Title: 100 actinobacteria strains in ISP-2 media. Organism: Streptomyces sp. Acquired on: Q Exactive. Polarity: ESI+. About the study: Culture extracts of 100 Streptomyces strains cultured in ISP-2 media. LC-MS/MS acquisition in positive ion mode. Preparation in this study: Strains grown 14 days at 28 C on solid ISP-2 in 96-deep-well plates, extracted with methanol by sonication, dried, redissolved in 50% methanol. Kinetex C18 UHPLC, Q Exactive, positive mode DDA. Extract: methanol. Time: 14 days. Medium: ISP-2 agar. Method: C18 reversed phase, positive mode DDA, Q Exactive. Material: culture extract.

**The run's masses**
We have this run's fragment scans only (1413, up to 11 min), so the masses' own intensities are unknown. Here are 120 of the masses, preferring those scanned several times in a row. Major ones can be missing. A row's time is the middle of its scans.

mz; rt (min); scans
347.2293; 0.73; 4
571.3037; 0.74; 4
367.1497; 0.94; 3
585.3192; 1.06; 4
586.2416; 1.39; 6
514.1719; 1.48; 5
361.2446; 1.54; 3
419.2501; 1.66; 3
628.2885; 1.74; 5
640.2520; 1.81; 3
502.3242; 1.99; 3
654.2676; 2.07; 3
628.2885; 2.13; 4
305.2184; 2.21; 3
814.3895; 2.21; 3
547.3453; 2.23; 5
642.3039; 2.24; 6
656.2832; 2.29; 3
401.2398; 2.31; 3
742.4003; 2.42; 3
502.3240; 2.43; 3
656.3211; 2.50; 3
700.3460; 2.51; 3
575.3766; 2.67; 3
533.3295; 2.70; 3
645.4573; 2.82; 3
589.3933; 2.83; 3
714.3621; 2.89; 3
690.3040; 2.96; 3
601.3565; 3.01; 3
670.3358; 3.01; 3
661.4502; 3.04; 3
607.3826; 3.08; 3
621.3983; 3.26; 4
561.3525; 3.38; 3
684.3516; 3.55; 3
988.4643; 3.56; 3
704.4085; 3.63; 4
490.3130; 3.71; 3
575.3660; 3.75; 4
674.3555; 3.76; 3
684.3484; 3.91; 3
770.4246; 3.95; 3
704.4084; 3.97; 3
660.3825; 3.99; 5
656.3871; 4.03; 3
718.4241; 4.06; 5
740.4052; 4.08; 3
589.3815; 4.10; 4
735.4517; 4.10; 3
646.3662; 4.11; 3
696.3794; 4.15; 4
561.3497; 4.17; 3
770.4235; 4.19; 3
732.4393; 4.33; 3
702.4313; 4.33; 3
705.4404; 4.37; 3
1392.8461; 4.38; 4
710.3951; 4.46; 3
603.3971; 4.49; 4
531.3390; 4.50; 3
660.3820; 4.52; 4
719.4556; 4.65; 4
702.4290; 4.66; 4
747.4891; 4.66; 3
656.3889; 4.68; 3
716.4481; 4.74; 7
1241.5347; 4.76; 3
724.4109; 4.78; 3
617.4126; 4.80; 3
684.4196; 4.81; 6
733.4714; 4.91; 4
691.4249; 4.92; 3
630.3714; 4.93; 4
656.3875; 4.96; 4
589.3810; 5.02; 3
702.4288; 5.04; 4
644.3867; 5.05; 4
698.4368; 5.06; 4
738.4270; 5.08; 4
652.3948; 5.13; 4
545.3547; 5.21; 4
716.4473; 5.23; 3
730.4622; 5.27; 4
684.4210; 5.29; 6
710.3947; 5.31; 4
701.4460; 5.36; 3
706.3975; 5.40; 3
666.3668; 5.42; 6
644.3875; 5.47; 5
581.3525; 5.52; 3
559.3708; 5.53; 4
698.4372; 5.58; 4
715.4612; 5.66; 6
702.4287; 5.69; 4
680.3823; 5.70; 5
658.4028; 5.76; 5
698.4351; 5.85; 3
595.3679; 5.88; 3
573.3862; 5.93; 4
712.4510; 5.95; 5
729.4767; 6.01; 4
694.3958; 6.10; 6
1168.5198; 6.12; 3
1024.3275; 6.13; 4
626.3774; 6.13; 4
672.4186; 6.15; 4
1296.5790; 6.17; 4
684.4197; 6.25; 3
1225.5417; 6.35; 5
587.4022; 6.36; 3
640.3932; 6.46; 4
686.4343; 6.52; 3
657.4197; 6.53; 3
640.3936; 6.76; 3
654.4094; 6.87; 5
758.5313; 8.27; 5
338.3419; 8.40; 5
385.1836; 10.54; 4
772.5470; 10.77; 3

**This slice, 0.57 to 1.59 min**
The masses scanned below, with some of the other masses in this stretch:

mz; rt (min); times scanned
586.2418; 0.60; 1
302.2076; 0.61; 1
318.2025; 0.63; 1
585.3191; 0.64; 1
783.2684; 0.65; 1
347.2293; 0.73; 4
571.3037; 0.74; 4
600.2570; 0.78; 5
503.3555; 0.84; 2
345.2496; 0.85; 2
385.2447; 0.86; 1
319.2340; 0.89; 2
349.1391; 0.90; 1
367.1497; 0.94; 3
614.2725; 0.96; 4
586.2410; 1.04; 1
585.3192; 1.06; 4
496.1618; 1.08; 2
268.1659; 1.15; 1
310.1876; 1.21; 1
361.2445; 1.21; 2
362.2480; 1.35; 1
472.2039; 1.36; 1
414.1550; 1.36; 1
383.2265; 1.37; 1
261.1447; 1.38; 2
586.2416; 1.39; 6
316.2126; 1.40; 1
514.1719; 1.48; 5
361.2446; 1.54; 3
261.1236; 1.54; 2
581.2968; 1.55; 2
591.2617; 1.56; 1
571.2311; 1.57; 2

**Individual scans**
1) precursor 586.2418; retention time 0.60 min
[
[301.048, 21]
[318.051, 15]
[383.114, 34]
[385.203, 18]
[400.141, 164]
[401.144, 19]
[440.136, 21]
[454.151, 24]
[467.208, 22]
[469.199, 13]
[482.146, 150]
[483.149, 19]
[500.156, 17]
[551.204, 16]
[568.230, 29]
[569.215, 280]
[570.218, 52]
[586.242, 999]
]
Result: Neutral losses: NH3 to 569.215, H2O to 568.230. Formula candidates: C29H36N3O10+ 0.15. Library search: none.

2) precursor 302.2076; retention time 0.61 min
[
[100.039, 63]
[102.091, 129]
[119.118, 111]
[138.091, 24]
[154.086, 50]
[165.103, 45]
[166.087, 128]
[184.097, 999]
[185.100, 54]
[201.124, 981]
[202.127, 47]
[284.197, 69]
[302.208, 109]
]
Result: Best ion formula, uncertain: C14H28N3O4+.
Annotated peaks:
  m/z 100.039 C4H6NO2+
  m/z 102.091 C5H12NO+
  m/z 119.118 C5H15N2O+ loss of C9H13NO3
  m/z 154.086 C8H12NO2+ loss of C6H16N2O2
  m/z 165.103 C9H13N2O+
  m/z 166.087 C9H12NO2+
  m/z 184.097 C9H14NO3+ loss of C5H14N2O
  m/z 284.197 C14H26N3O3+ loss of H2O
  m/z 302.208 precursor

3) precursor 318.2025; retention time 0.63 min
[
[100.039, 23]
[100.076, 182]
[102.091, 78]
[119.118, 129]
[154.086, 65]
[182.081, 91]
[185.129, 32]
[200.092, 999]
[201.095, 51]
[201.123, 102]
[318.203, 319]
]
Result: Ion C14H28N3O5+, likely [M+H]+ of C14H27N3O5; structure open.
Possible structures for C14H27N3O5 [M+H]+ (probability):
  NCCCCCN(O)C(=O)CCC(=O)NCCCCC(=O)O (in silico) (0.13)
  CC(C)C(NC(=O)CCC(=O)N(O)CCCCCN)C(=O)O (in silico) (0.03)
  not listed (0.84)
Annotated peaks:
  m/z 100.076 C5H10NO+
  m/z 102.091 C5H12NO+
  m/z 119.118 C5H15N2O+ loss of C9H13NO4
  m/z 154.086 C8H12NO2+ loss of C6H16N2O3
  m/z 200.092 C9H14NO4+ loss of C5H14N2O
  m/z 318.203 precursor

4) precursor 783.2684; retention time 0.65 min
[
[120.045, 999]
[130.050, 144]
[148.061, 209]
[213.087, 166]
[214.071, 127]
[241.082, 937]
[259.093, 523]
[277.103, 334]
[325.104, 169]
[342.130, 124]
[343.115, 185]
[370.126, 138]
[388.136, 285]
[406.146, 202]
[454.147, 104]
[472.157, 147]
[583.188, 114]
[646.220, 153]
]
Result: Small ions: 130.050 C5H8NO3+. No confident formula. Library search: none.

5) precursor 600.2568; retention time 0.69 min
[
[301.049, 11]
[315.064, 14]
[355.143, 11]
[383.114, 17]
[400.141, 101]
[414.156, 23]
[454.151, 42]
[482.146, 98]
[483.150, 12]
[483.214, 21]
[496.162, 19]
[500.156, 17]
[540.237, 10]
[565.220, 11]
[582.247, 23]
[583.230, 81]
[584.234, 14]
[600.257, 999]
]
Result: Neutral losses: NH3 to 583.230, H2O to 582.247, H2O + NH3 to 565.220, C2H4O2 to 540.237. Formula candidates: C30H38N3O10+ 0.64. Top candidate: [M+H]+ of C30H37N3O10. Assuming C30H38N3O10+: fragment formulas: 583.230 C30H35N2O10+, 582.247 C30H36N3O9+, 565.220 C30H33N2O9+, 540.237 C28H34N3O8+, 500.156 C25H26NO10+, 496.162 C26H26NO9+, 483.214 C26H31N2O7+, 482.146 C25H24NO9+, 454.151 C24H24NO8+, 414.156 C22H24NO7+, 400.141 C21H22NO7+, 383.114 C21H19O7+, 315.064 C20H11O4+. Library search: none.

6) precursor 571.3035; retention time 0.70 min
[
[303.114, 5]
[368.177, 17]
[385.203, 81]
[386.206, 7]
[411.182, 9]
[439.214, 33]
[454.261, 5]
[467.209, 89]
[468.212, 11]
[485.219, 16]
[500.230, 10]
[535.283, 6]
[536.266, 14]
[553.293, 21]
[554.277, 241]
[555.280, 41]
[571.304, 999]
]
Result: Neutral losses: NH3 to 554.277. Formula candidates: C31H43N2O8+ 0.28. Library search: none.

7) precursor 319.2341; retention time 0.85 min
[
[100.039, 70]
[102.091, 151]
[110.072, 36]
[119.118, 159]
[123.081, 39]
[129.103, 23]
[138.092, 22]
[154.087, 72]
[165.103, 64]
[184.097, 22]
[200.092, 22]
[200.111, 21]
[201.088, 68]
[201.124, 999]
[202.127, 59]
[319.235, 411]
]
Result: Ion C14H31N4O4+, likely [M+H]+ of C14H30N4O4; structure open.
Possible structures for C14H30N4O4 [M+H]+ (probability):
  NCCCCCN(O)C(=O)CCC(=O)NCCCCCNO (in silico) (0.15)
  NCCCCCN(O)C(=O)CCC(=O)N(O)CCCCCN (in silico) (0.06)
  not listed (0.79)
Annotated peaks:
  m/z 100.039 C4H6NO2+
  m/z 102.091 C5H12NO+
  m/z 119.118 C5H15N2O+
  m/z 154.087 C8H12NO2+
  m/z 165.103 C9H13N2O+
  m/z 319.235 precursor

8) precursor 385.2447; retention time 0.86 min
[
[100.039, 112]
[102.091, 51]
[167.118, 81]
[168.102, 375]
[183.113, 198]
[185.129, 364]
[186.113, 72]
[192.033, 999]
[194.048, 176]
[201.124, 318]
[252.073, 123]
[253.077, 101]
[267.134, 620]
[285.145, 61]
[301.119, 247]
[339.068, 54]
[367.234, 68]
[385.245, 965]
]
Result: Best ion formula, uncertain: C18H33N4O5+.
Annotated peaks:
  m/z 100.039 C4H6NO2+
  m/z 102.091 C5H12NO+
  m/z 167.118 C9H15N2O+
  m/z 168.102 C9H14NO2+
  m/z 183.113 C9H15N2O2+
  m/z 185.129 C9H17N2O2+
  m/z 186.113 C9H16NO3+ loss of C9H17N3O2
  m/z 267.134 C13H19N2O4+ loss of C5H14N2O
  m/z 285.145 C13H21N2O5+ loss of C5H12N2
  m/z 367.234 C18H31N4O4+ loss of H2O
  m/z 385.245 precursor

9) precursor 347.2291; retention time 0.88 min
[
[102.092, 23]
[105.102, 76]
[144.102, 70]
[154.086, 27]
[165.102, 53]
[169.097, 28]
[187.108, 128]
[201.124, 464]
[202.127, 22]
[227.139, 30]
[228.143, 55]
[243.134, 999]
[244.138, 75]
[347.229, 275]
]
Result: Ion C15H31N4O5+, likely [M+H]+ of C15H30N4O5; structure open. Likely class: Fatty Acyls.
Possible structures for C15H30N4O5 [M+H]+ (probability):
  CC(=O)N(O)CCCCCNC(=O)CCC(=O)N(O)CCCCN (in silico) (0.18)
  not listed (0.82)
Annotated peaks:
  m/z 105.102 C4H13N2O+
  m/z 144.102 C7H14NO2+
  m/z 165.102 C9H13N2O+
  m/z 187.108 C8H15N2O3+ loss of C7H16N2O2
  m/z 243.134 C11H19N2O4+ loss of C4H12N2O
  m/z 347.229 precursor

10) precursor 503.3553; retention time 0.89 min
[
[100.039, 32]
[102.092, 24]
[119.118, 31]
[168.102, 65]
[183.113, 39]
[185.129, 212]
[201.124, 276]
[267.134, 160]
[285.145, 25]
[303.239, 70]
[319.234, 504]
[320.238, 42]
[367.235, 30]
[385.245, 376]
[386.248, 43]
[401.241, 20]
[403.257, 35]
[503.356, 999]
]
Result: Ion C23H47N6O6+, likely [M+H]+ of C23H46N6O6; structure open. Likely class: Fatty Acyls.
Possible structures for C23H46N6O6 [M+H]+ (probability):
  NCCCCCN(O)C(=O)CCC(=O)NCCCCCNC(=O)CCC(=O)N(O)CCCCCN (0.13)
  NCCCCCNC(=O)CCC(=O)N(O)CCCCCNC(=O)CCC(=O)N(O)CCCCCN (in silico) (0.10)
  not listed (0.77)
Annotated peaks:
  m/z 100.039 C4H6NO2+
  m/z 102.092 C5H12NO+
  m/z 119.118 C5H15N2O+
  m/z 168.102 C9H14NO2+
  m/z 183.113 C9H15N2O2+
  m/z 185.129 C9H17N2O2+
  m/z 285.145 C13H21N2O5+
  m/z 303.239 C14H31N4O3+
  m/z 319.234 C14H31N4O4+ loss of C9H16N2O2
  m/z 385.245 C18H33N4O5+ loss of C5H14N2O
  m/z 403.257 C18H35N4O6+ loss of C5H12N2
  m/z 503.356 precursor

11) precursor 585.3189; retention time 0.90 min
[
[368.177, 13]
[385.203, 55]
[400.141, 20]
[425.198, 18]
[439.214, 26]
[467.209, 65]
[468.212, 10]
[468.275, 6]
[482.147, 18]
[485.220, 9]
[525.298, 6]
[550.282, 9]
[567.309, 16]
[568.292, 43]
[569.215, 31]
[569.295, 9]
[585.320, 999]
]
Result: Neutral losses: NH3 to 568.292, H2O to 567.309, H2O + NH3 to 550.282. Formula candidates: C36H42N4NaO2+ 0.08. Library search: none.

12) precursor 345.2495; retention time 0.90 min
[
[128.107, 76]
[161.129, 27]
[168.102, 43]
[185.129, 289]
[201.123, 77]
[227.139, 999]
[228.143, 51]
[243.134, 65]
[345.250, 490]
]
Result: Ion C16H33N4O4+, likely [M+H]+ of C16H32N4O4; structure open.
Possible structures for C16H32N4O4 [M+H]+ (probability):
  CC(=O)NCCCCCNC(=O)CCC(=O)N(O)CCCCCN (in silico) (0.19)
  not listed (0.81)
Annotated peaks:
  m/z 128.107 C7H14NO+
  m/z 168.102 C9H14NO2+ loss of C7H19N3O2
  m/z 185.129 C9H17N2O2+ loss of C7H16N2O2
  m/z 227.139 C11H19N2O3+ loss of C5H14N2O
  m/z 243.134 C11H19N2O4+ loss of C5H14N2
  m/z 345.250 precursor

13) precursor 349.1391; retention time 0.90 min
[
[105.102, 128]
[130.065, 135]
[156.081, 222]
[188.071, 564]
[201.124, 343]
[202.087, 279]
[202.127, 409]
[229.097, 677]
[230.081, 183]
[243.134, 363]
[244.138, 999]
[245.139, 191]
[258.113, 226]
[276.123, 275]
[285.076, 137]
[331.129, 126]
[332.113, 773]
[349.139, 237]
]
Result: Ion C17H21N2O6+, likely [M+H]+ of C17H20N2O6; structure open.
Annotated peaks:
  m/z 105.102 C4H13N2O+
  m/z 130.065 C9H8N+
  m/z 156.081 C11H10N+ loss of C6H11NO6
  m/z 188.071 C11H10NO2+ loss of C6H11NO4
  m/z 202.087 C12H12NO2+ loss of C5H9NO4
  m/z 229.097 C13H13N2O2+ loss of C4H8O4
  m/z 230.081 C13H12NO3+ loss of C4H9NO3
  m/z 258.113 C15H16NO3+ loss of C2H5NO3
  m/z 276.123 C15H18NO4+ loss of C2H3NO2
  m/z 285.076 C16H13O5+
  m/z 331.129 C17H19N2O5+ loss of H2O
  m/z 332.113 C17H18NO6+ loss of NH3
  m/z 349.139 precursor

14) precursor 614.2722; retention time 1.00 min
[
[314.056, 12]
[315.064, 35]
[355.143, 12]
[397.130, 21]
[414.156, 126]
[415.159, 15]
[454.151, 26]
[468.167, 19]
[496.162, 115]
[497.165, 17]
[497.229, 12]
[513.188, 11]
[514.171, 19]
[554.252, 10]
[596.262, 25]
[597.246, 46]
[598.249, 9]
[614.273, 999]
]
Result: Neutral losses: NH3 to 597.246, H2O to 596.262. Formula candidates: C31H40N3O10+ 0.25. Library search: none.

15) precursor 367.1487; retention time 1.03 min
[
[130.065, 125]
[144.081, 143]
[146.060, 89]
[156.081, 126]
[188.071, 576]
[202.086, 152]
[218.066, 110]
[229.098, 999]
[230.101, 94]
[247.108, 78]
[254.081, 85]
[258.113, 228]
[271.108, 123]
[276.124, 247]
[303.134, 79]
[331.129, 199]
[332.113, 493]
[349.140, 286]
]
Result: Likely 1-beta-D-Glucopyranosyl-L-tryptophan, NC(Cc1cn(C2OC(CO)C(O)C(O)C2O)c2ccccc12)C(=O)O or a close isomer (C17H22N2O7, [M+H]+).
Annotated peaks:
  m/z 130.065 C9H8N+
  m/z 144.081 C10H10N+
  m/z 146.060 C9H8NO+
  m/z 156.081 C11H10N+
  m/z 188.071 C11H10NO2+ loss of C6H13NO5
  m/z 202.086 C12H12NO2+ loss of C5H11NO5
  m/z 218.066 C8H12NO6+ loss of C9H11NO
  m/z 229.098 C13H13N2O2+ loss of C4H10O5
  m/z 247.108 C13H15N2O3+ loss of C4H8O4
  m/z 254.081 C15H12NO3+
  m/z 258.113 C15H16NO3+ loss of C2H7NO4
  m/z 271.108 C15H15N2O3+
  m/z 276.124 C15H18NO4+ loss of C2H5NO3
  m/z 303.134 C16H19N2O4+ loss of CH2O2 + H2O
  m/z 331.129 C17H19N2O5+ loss of 2 H2O
  m/z 332.113 C17H18NO6+ loss of H2O + NH3
  m/z 349.140 C17H21N2O6+ loss of H2O

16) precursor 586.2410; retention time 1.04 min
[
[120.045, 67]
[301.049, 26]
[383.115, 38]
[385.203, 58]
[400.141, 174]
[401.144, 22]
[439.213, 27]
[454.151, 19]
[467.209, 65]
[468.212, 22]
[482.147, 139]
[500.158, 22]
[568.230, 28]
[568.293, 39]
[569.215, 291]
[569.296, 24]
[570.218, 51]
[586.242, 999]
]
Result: Neutral losses: NH3 to 569.215. Formula candidates: C32H37NNaO8+ 0.18; C29H36N3O10+ 0.15. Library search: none.

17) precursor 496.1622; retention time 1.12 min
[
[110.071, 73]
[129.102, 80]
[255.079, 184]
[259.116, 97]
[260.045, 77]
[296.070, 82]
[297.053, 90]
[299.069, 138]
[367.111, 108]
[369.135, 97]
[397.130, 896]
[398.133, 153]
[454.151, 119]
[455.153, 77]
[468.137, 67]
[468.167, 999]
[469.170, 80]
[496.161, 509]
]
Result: Neutral losses: CO to 468.167, C2H2O to 454.151. Small ions: 129.102 C6H13N2O+. No confident formula. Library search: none.

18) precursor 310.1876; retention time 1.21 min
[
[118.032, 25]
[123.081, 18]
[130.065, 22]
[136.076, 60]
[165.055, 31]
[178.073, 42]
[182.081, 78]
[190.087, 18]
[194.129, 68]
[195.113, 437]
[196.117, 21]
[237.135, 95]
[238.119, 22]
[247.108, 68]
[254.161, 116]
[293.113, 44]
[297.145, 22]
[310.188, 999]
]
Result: Ion C14H24N5O3+, likely [M+H]+ of C14H23N5O3; structure open. Likely class: Carboxylic acids and derivatives.
Annotated peaks:
  m/z 123.081 C8H11O+ loss of C6H13N5O2
  m/z 130.065 C9H8N+ loss of C5H16N4O3
  m/z 136.076 C8H10NO+ loss of C6H14N4O2
  m/z 165.055 C9H9O3+ loss of C5H15N5
  m/z 178.073 C7H8N5O+ loss of C7H16O2
  m/z 182.081 C9H12NO3+ loss of C5H12N4
  m/z 190.087 C11H12NO2+ loss of C3H12N4O
  m/z 194.129 C10H16N3O+ loss of C4H8N2O2
  m/z 195.113 C10H15N2O2+ loss of C4H9N3O
  m/z 237.135 C11H17N4O2+ loss of C3H7NO
  m/z 238.119 C11H16N3O3+ loss of C3H8N2
  m/z 254.161 C11H20N5O2+ loss of C3H4O
  m/z 310.188 precursor

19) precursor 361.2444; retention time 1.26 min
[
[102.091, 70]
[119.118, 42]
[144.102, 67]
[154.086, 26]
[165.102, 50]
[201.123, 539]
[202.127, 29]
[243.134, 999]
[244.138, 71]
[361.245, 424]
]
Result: Likely CC(=O)N(O)CCCCCNC(=O)CCC(=O)N(O)CCCCCN (C16H32N4O5, [M+H]+). Likely class: Fatty Acyls.
Possible structures for C16H32N4O5 [M+H]+ (probability):
  CC(=O)N(O)CCCCCNC(=O)CCC(=O)N(O)CCCCCN (0.76)
  not listed (0.24)
Annotated peaks:
  m/z 102.091 C5H12NO+
  m/z 119.118 C5H15N2O+ (*N(O)CCCCCN)
  m/z 144.102 C7H14NO2+ (*CCCCCN(O)C(C)=O)
  m/z 165.102 C9H13N2O+
  m/z 243.134 C11H19N2O4+ (*C(=O)CCC(=O)NCCCCCN(O)C(C)=O)
  m/z 361.245 precursor

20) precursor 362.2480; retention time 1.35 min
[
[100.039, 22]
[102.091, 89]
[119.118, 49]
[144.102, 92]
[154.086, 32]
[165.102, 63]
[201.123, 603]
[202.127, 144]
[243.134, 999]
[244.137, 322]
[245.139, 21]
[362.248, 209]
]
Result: [M+H]+ of C16H32N4O5; best candidate, uncertain: CC(=O)N(O)CCCCCNC(=O)CCC(=O)N(O)CCCCCN. Likely class: Fatty Acyls. What was isolated is the M+1 isotope of that ion.

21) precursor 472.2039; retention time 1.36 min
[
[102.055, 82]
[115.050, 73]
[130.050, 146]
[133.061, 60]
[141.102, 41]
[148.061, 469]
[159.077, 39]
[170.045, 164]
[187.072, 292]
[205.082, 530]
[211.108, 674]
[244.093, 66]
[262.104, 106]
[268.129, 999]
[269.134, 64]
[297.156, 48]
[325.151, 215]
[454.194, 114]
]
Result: Ion C19H30N5O9+, likely [M+H]+ of C19H29N5O9; structure open. Likely class: Polypeptides.
Annotated peaks:
  m/z 102.055 C4H8NO2+
  m/z 115.050 C4H7N2O2+
  m/z 130.050 C5H8NO3+
  m/z 133.061 C4H9N2O3+
  m/z 141.102 C7H13N2O+
  m/z 148.061 C5H10NO4+
  m/z 170.045 C7H8NO4+
  m/z 187.072 C7H11N2O4+
  m/z 205.082 C7H13N2O5+
  m/z 211.108 C10H15N2O3+
  m/z 244.093 C9H14N3O5+
  m/z 262.104 C9H16N3O6+
  m/z 268.129 C12H18N3O4+
  m/z 297.156 C13H21N4O4+ loss of C6H9NO5
  m/z 454.194 C19H28N5O8+ loss of H2O

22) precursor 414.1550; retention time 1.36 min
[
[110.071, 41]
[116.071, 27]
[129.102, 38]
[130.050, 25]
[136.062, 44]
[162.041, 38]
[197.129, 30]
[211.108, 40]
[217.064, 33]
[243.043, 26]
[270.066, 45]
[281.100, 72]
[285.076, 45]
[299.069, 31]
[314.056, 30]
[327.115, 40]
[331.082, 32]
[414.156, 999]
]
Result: Small ions: 130.050 C5H8NO3+, 116.071 C5H10NO2+. No confident formula. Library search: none.

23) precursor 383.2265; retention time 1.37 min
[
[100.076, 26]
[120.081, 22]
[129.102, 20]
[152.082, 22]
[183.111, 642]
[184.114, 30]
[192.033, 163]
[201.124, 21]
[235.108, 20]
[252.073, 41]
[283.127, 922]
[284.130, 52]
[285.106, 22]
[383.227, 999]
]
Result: [M+Na]+ of C16H32N4O5; best candidate, uncertain: CC(=O)N(O)CCCCCNC(=O)CCC(=O)N(O)CCCCCN. Another ion of the same compound would help confirm this.
Annotated peaks:
  m/z 183.111 C7H16N2NaO2+
  m/z 283.127 C11H20N2NaO5+ loss of C5H12N2
  m/z 383.227 precursor

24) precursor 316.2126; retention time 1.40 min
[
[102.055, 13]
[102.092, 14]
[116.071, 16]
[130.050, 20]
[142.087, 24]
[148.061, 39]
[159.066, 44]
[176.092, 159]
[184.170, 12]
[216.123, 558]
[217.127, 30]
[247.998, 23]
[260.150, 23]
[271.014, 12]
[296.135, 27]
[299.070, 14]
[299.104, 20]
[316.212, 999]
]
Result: [M+H]+ of C16H29NO5; best candidate, uncertain: COC(=O)CCC(=O)OCCN1C(C)(C)CC(O)CC1(C)C.
Possible structures for C16H29NO5 [M+H]+ (probability):
  COC(=O)CCC(=O)OCCN1C(C)(C)CC(O)CC1(C)C (0.61)
  C=C(CC(=O)OC)OOCCN1C(C)(C)CC(O)CC1(C)C (0.06)
  COC(=O)CCC(=O)OCCN1C(C)(C)CCC(O)C1(C)C (0.03)
  not listed (0.30)
Annotated peaks:
  m/z 142.087 C7H12NO2+ loss of C9H18O3
  m/z 148.061 C5H10NO4+ loss of C11H20O
  m/z 159.066 C7H11O4+ loss of C9H19NO
  m/z 176.092 C7H14NO4+ loss of C9H16O
  m/z 216.123 C10H18NO4+ loss of C6H12O
  m/z 260.150 C12H22NO5+ loss of C4H8
  m/z 316.212 precursor

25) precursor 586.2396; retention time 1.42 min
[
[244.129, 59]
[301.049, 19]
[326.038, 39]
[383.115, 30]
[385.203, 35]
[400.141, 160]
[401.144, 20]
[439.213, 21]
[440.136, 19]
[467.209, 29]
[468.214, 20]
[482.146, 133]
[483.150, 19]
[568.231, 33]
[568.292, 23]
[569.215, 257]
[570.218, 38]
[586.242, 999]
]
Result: Neutral losses: NH3 to 569.215, H2O to 568.231. Formula candidates: C29H36N3O10+ 0.39. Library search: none.

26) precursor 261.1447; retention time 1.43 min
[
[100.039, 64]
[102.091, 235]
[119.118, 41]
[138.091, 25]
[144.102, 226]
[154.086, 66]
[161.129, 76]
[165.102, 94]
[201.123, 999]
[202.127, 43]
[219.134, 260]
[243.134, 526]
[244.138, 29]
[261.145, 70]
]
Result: Ion C11H21N2O5+, likely [M+H]+ of C11H20N2O5; structure open. Likely class: Fatty Acyls.
Possible structures for C11H20N2O5 [M+H]+ (probability):
  CC(=O)N(O)CCCCCNC(=O)CCC(=O)O (in silico) (0.20)
  not listed (0.80)
Annotated peaks:
  m/z 100.039 C4H6NO2+ loss of C7H15NO3
  m/z 102.091 C5H12NO+ loss of C6H9NO4
  m/z 119.118 C5H15N2O+ loss of C6H6O4
  m/z 144.102 C7H14NO2+ loss of C4H7NO3
  m/z 154.086 C8H12NO2+ loss of C3H9NO3
  m/z 161.129 C7H17N2O2+ loss of C4H4O3
  m/z 165.102 C9H13N2O+
  m/z 219.134 C9H19N2O4+ loss of C2H2O
  m/z 243.134 C11H19N2O4+ loss of H2O
  m/z 261.145 precursor

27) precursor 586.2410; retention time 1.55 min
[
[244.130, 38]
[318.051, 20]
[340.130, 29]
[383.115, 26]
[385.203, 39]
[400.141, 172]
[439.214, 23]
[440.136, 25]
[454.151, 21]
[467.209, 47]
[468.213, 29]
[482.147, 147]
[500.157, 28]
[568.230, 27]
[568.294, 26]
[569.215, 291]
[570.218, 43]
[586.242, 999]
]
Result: Neutral losses: NH3 to 569.215. Formula candidates: C29H36N3O10+ 0.39; C26H40N3O10S+ 0.25. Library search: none.

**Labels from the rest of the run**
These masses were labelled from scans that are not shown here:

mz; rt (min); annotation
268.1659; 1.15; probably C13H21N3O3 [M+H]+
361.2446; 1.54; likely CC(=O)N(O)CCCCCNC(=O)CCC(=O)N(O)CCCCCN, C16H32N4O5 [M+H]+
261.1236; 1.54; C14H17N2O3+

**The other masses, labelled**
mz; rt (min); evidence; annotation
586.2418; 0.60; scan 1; no label
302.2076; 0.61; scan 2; tentatively C14H28N3O4+
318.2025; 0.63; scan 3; probably C14H27N3O5 [M+H]+
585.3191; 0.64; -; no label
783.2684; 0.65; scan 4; no label
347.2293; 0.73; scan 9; probably C15H30N4O5 [M+H]+
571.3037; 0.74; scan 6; no label
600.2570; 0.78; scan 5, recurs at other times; no label (perhaps background, or a peak's tail)
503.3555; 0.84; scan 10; probably C23H46N6O6 [M+H]+
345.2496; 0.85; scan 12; probably C16H32N4O4 [M+H]+
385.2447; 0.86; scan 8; tentatively C18H33N4O5+
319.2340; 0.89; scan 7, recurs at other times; probably C14H30N4O4 [M+H]+ (perhaps background, or a peak's tail)
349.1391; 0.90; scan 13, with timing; probably [M+H-H2O]+ of the molecule that gives 367.1497 (likely 1-beta-D-Glucopyranosyl-L-tryptophan or an isomer)
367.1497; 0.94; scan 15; likely 1-beta-D-Glucopyranosyl-L-tryptophan or an isomer, C17H22N2O7 [M+H]+
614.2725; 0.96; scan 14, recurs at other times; no label (perhaps background, or a peak's tail)
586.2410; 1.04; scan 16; no label
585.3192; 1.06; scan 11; no label
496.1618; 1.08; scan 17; no label
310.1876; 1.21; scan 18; probably C14H23N5O3 [M+H]+
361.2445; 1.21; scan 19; likely CC(=O)N(O)CCCCCNC(=O)CCC(=O)N(O)CCCCCN, C16H32N4O5 [M+H]+
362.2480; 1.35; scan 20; perhaps an isotope peak of C16H33N4O5+
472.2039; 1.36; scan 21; probably C19H29N5O9 [M+H]+
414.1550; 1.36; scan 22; no label
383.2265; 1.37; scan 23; tentatively CC(=O)N(O)CCCCCNC(=O)CCC(=O)N(O)CCCCCN, C16H32N4O5 [M+Na]+
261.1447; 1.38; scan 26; probably C11H20N2O5 [M+H]+
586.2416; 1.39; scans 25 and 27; no label
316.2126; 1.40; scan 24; tentatively COC(=O)CCC(=O)OCCN1C(C)(C)CC(O)CC1(C)C, C16H29NO5 [M+H]+, usually a lab contaminant
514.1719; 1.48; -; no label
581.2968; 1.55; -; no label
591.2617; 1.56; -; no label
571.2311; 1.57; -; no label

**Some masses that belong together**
- At 0.94 min, 2 masses probably come from one molecule, likely 1-beta-D-Glucopyranosyl-L-tryptophan or an isomer (C17H22N2O7): 367.1497 [M+H]+ and 349.1391 [M+H-H2O]+.